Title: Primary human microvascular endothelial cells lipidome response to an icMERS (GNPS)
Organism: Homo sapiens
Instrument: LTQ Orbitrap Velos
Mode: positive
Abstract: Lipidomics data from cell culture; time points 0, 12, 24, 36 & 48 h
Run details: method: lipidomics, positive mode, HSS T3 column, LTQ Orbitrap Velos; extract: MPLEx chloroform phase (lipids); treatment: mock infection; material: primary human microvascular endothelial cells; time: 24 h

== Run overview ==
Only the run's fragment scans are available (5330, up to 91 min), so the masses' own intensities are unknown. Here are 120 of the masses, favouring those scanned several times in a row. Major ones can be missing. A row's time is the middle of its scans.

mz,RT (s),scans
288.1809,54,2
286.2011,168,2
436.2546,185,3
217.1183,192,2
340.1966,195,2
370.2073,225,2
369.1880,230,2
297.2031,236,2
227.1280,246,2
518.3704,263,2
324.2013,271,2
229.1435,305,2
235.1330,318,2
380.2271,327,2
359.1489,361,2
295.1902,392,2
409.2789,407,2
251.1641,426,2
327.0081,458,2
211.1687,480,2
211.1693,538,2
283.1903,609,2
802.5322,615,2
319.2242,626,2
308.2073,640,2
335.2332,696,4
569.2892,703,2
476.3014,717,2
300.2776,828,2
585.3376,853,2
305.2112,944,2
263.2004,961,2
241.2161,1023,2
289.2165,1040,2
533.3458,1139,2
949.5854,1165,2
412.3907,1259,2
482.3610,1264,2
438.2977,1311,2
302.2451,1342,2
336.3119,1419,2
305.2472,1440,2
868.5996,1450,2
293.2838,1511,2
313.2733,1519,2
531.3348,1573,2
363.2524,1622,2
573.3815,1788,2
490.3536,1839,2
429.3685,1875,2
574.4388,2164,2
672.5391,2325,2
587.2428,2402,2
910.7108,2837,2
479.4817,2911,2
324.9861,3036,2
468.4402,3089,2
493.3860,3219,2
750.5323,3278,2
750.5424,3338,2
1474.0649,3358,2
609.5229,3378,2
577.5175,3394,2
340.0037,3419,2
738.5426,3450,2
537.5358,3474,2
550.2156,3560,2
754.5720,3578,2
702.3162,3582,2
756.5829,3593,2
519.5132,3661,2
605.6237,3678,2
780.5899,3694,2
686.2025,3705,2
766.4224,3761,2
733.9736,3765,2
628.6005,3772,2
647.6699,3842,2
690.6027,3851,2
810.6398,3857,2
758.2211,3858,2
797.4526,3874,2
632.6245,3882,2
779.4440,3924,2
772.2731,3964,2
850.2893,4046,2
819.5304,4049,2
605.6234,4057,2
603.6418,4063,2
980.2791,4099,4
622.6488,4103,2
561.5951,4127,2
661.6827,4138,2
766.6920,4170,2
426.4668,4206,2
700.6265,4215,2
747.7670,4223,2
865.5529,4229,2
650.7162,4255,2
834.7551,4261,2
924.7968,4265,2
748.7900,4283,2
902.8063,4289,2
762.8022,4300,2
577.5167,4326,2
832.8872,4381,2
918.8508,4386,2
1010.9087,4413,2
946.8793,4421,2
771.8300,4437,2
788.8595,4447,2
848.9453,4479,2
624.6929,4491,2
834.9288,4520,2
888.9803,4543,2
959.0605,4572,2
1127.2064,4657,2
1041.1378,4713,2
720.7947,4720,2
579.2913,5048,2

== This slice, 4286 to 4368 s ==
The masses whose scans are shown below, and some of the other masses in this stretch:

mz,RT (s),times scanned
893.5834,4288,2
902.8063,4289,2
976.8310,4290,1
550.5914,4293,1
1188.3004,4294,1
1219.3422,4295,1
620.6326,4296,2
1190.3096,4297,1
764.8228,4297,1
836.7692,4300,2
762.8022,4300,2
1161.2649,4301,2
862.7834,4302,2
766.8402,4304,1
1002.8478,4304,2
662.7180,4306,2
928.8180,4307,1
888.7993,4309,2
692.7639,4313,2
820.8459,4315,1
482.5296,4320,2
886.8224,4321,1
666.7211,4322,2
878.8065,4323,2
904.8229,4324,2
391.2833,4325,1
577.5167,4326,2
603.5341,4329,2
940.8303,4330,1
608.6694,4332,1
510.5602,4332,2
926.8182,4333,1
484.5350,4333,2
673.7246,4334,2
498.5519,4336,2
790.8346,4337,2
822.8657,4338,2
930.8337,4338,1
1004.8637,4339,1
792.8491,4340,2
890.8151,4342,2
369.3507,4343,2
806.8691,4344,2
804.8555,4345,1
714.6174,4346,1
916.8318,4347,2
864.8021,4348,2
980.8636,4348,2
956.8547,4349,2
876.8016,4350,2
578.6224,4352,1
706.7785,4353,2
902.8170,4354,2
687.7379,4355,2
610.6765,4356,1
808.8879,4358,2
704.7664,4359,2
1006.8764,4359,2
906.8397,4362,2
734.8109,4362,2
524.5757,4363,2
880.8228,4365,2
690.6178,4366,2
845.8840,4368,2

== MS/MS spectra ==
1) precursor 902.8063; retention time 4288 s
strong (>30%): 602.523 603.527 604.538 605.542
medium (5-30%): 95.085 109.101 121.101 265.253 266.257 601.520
By mass alone: 121.101 C9H13+, 109.101 C8H13+, 95.085 C7H11+. Formula: undetermined. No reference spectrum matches.

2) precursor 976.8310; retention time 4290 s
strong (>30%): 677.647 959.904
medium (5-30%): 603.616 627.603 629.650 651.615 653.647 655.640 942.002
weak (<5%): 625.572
Best ion formula, uncertain: C63H110NO6+.

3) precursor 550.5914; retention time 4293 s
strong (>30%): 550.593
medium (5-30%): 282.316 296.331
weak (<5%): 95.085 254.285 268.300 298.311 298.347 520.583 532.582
Ion formula C37H76NO+; adduct and structure open. Estimated probability 0.93.
Assigned peaks:
268.300 C18H38N+
282.316 C19H40N+
296.331 C20H42N+
298.311 C19H40NO+
298.347 C20H44N+
532.582 C37H74N+ (loss of H2O)
550.593 precursor

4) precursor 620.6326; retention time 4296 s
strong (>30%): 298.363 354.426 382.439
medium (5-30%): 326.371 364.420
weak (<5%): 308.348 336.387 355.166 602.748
Ion formula C41H82NO2+; adduct and structure open. This scan alone may not settle the call. Much of the strong signal is not assigned to this ion.

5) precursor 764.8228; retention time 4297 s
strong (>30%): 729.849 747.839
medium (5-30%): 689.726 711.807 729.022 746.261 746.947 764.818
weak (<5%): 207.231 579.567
Best ion formula, uncertain: C51H106NO2+. This scan alone may not settle the call. Much of the strong signal is not assigned to this ion.

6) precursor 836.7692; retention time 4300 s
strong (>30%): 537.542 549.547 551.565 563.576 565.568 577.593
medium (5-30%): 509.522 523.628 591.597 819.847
Ion formula C52H102NO6+; adduct and structure open. This scan alone may not settle the call. Estimated probability 0.98.
Assigned peaks:
563.576 C38H75O2+
577.593 C39H77O2+

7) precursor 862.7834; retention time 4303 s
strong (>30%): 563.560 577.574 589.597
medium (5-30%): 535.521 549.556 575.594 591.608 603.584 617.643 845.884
Ion formula C54H104NO6+; adduct and structure open. This scan alone may not settle the call.

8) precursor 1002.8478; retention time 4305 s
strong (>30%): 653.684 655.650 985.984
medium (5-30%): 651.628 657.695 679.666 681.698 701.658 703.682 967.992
Best ion formula, uncertain: C65H112NO6+.

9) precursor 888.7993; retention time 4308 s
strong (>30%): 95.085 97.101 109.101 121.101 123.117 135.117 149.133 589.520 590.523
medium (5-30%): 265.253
[M+NH4]+ of TG 53:3, C56H102O6 (rule-based lipid annotation).
Assigned peaks:
95.085 C7H11+
97.101 C7H13+
109.101 C8H13+
121.101 C9H13+
123.117 C9H15+
135.117 C10H15+
149.133 C11H17+
265.253 C18H33O+
589.520 C38H69O4+

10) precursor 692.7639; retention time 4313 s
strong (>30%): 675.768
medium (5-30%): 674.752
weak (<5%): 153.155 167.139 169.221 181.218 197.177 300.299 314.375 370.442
Likely inorganic or metal-containing ion. This scan alone may not settle the call. Estimated probability 0.77.

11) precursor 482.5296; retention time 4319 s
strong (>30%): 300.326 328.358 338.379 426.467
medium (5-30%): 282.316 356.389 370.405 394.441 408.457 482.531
Mass differences fit C4H8 to 426.467. Ranked ion formulas (unconfirmed): C32H68NO+, score 0.86. The first would be C32H67NO as [M+H]+. Assuming C32H68NO+: assigned product ions: 426.467 C28H60NO+, 408.457 C28H58N+, 394.441 C27H56N+, 370.405 C24H52NO+, 356.389 C23H50NO+, 338.379 C23H48N+, 328.358 C21H46NO+, 300.326 C19H42NO+, 282.316 C19H40N+. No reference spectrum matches.

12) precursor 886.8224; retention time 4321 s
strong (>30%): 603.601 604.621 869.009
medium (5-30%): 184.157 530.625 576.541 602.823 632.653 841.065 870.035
Best ion formula, uncertain: C57H108NO5+. This scan alone may not settle the call.

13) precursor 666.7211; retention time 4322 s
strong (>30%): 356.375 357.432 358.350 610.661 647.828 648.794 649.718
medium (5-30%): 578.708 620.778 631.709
Likely inorganic or metal-containing ion. Estimated probability 0.65.

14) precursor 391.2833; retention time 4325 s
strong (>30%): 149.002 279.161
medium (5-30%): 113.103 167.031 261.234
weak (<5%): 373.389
Best ion formula, uncertain: C22H40NaO4+. This scan alone may not settle the call. Much of the strong signal is not assigned to this ion.

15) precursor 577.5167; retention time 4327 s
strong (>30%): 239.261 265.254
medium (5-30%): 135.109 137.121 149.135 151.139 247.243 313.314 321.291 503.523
Best ion formula, uncertain: C37H69O4+. This scan alone may not settle the call.

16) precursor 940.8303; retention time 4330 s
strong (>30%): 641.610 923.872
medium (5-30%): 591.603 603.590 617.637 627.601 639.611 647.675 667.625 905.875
Best ion formula, uncertain: C60H110NO6+.

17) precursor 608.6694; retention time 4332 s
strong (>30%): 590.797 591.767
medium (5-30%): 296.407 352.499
Likely inorganic or metal-containing ion. This scan alone may not settle the call. Estimated probability 0.78.

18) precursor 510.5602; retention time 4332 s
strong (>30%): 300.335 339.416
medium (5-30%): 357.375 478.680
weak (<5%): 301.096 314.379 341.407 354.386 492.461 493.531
Ion formula C34H72NO+; adduct and structure open. This scan alone may not settle the call. Much of the strong signal is not assigned to this ion.

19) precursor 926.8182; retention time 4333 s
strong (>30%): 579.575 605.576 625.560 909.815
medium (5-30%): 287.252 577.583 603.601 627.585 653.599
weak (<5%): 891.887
Best ion formula, uncertain: C59H108NO6+. Estimated probability 0.75. Class: Glycerolipids.
Assigned peaks:
579.575 C41H73N+•
909.815 C59H107NO5+•

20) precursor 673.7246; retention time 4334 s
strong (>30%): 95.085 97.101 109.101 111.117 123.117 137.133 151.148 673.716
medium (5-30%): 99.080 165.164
By mass alone: 165.164 C12H21+, 151.148 C11H19+, 137.133 C10H17+, 123.117 C9H15+, 111.117 C8H15+, 109.101 C8H13+, 99.080 C6H11O+, 97.101 C7H13+, 95.085 C7H11+. Formula: undetermined. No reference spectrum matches.

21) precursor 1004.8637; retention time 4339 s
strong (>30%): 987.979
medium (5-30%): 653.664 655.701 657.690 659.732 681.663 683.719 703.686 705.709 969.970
Best ion formula, uncertain: C65H114NO6+.

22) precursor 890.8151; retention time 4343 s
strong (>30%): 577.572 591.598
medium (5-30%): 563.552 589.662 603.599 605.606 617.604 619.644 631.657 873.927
Best ion formula, uncertain: C56H108NO6+.

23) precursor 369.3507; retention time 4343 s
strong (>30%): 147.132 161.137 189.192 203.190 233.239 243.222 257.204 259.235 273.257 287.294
Ion formula C27H45+; adduct and structure open. This scan alone may not settle the call. Much of the strong signal is not assigned to this ion.

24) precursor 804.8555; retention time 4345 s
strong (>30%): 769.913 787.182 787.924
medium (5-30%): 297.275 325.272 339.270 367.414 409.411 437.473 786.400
Best ion formula, uncertain: C54H110NO2+. This scan alone may not settle the call. Much of the strong signal is not assigned to this ion.

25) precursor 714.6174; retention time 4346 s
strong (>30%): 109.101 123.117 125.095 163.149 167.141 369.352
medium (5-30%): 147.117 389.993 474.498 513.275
Level 3: CE 22:6 | C49H76O2 | [M+NH4]+. Double-bond position and branching are not determined.
Assigned peaks:
109.101 C8H13+
123.117 C9H15+
125.095 C8H13O+
147.117 C11H15+
163.149 C12H19+
369.352 C27H45+

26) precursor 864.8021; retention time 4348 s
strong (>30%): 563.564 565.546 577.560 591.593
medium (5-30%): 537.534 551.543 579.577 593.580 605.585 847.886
Best ion formula, uncertain: C54H106NO6+. This scan alone may not settle the call.

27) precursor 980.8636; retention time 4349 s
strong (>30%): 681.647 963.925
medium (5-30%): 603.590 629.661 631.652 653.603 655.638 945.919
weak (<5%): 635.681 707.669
Best ion formula, uncertain: C63H114NO6+. Much of the strong signal is not assigned to this ion.

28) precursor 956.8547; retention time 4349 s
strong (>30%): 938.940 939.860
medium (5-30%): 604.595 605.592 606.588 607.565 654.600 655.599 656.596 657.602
Best ion formula, uncertain: C61H112NO6+. What was isolated is the M+2 isotope of that ion.

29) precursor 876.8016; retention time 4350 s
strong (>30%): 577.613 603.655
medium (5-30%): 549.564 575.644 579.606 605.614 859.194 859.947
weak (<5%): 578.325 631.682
Best ion formula, uncertain: C55H106NO6+.

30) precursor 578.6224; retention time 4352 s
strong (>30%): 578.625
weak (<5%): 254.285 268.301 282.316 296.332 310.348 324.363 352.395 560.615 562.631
Best ion formula, uncertain: C39H80NO+. Estimated probability 0.88.
Assigned peaks:
254.285 C17H36N+
268.301 C18H38N+
282.316 C19H40N+
296.332 C20H42N+
310.348 C21H44N+
324.363 C22H46N+
352.395 C24H50N+
560.615 C39H78N+ (loss of H2O)
578.625 precursor

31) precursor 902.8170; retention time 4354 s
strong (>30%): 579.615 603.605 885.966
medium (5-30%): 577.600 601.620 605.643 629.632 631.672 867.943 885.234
Best ion formula, uncertain: C57H108NO6+.

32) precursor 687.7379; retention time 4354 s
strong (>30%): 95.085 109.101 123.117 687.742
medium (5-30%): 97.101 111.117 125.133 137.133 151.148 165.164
Ranked ion formulas (unconfirmed): C48H95O+, score 0.83. The first would be C48H94O as [M+H]+. Assuming C48H95O+: peaks explained: 165.164 C12H21+, 151.148 C11H19+, 137.133 C10H17+, 125.133 C9H17+, 123.117 C9H15+, 111.117 C8H15+, 109.101 C8H13+, 97.101 C7H13+, 95.085 C7H11+. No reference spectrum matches.

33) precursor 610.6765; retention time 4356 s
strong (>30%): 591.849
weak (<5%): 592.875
Likely inorganic or metal-containing ion. This scan alone may not settle the call. Estimated probability 0.78.

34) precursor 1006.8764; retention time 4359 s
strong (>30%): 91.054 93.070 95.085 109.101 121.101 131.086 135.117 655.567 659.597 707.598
Lipid: TG 62:7 (C65H112O6, [M+NH4]+).
Assigned peaks:
91.054 C7H7+
93.070 C7H9+
95.085 C7H11+
109.101 C8H13+
121.101 C9H13+
131.086 C10H11+
135.117 C10H15+
655.567 C43H75O4+
659.597 C43H79O4+
707.598 C47H79O4+

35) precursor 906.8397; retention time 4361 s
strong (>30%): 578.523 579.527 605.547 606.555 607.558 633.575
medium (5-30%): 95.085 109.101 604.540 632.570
By mass alone: 109.101 C8H13+, 95.085 C7H11+. Formula: undetermined. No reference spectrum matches.

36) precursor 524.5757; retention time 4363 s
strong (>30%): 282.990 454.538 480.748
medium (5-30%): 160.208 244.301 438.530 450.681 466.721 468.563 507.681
Likely inorganic or metal-containing ion. Estimated probability 0.65.

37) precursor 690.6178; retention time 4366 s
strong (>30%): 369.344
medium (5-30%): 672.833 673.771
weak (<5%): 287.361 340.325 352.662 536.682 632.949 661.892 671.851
Best ion formula, uncertain: C47H80NO2+. Much of the strong signal is not assigned to this ion.

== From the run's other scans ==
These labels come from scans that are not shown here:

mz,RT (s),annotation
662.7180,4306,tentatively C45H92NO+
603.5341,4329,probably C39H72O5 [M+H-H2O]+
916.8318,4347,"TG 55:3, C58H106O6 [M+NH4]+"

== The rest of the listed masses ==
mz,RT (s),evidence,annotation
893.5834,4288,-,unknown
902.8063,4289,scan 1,unknown
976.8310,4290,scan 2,tentatively C63H110NO6+
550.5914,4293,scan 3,C37H76NO+
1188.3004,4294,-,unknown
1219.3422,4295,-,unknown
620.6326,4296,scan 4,probably C41H82NO2+ (the spectrum may be mixed)
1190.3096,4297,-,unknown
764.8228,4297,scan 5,tentatively C51H106NO2+ (the spectrum may be mixed)
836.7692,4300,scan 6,probably C52H102NO6+
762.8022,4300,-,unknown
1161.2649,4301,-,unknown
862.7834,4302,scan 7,probably C54H104NO6+
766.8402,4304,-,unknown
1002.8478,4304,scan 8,tentatively C65H112NO6+
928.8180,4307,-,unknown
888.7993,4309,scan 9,"TG 53:3, C56H102O6 [M+NH4]+"
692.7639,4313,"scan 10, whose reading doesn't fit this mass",unknown
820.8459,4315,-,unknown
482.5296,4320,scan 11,unknown
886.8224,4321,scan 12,tentatively C57H108NO5+
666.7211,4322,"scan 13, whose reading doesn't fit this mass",unknown
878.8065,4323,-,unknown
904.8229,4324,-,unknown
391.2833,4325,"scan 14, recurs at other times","tentatively C22H40NaO4+ (the spectrum may be mixed) (perhaps background, or a peak's tail)"
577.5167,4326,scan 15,tentatively C37H69O4+
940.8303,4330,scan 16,tentatively C60H110NO6+
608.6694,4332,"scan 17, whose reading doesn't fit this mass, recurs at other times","unknown (perhaps background, or a peak's tail)"
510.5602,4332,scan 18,probably C34H72NO+ (the spectrum may be mixed)
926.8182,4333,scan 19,tentatively C59H108NO6+
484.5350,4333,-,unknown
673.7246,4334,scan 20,unknown
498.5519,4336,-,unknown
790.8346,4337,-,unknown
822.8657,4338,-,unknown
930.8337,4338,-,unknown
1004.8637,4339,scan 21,tentatively C65H114NO6+
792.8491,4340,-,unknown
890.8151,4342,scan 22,tentatively C56H108NO6+
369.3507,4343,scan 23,probably C27H45+ (the spectrum may be mixed)
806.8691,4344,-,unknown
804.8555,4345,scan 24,tentatively C54H110NO2+ (the spectrum may be mixed)
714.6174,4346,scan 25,"CE 22:6, C49H76O2 [M+NH4]+"
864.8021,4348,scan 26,tentatively C54H106NO6+
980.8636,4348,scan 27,tentatively C63H114NO6+ (the spectrum may be mixed)
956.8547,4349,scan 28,perhaps an isotope peak of C61H112NO6+
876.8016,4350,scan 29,tentatively C55H106NO6+
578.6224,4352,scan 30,tentatively C39H80NO+
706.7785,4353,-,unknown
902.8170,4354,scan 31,tentatively C57H108NO6+
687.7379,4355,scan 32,unknown
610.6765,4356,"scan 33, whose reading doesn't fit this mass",unknown
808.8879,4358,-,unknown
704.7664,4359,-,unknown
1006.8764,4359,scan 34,"TG 62:7, C65H112O6 [M+NH4]+"
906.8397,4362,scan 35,unknown
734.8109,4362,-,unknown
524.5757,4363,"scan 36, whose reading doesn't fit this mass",unknown
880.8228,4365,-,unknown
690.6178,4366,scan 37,tentatively C47H80NO2+ (the spectrum may be mixed)
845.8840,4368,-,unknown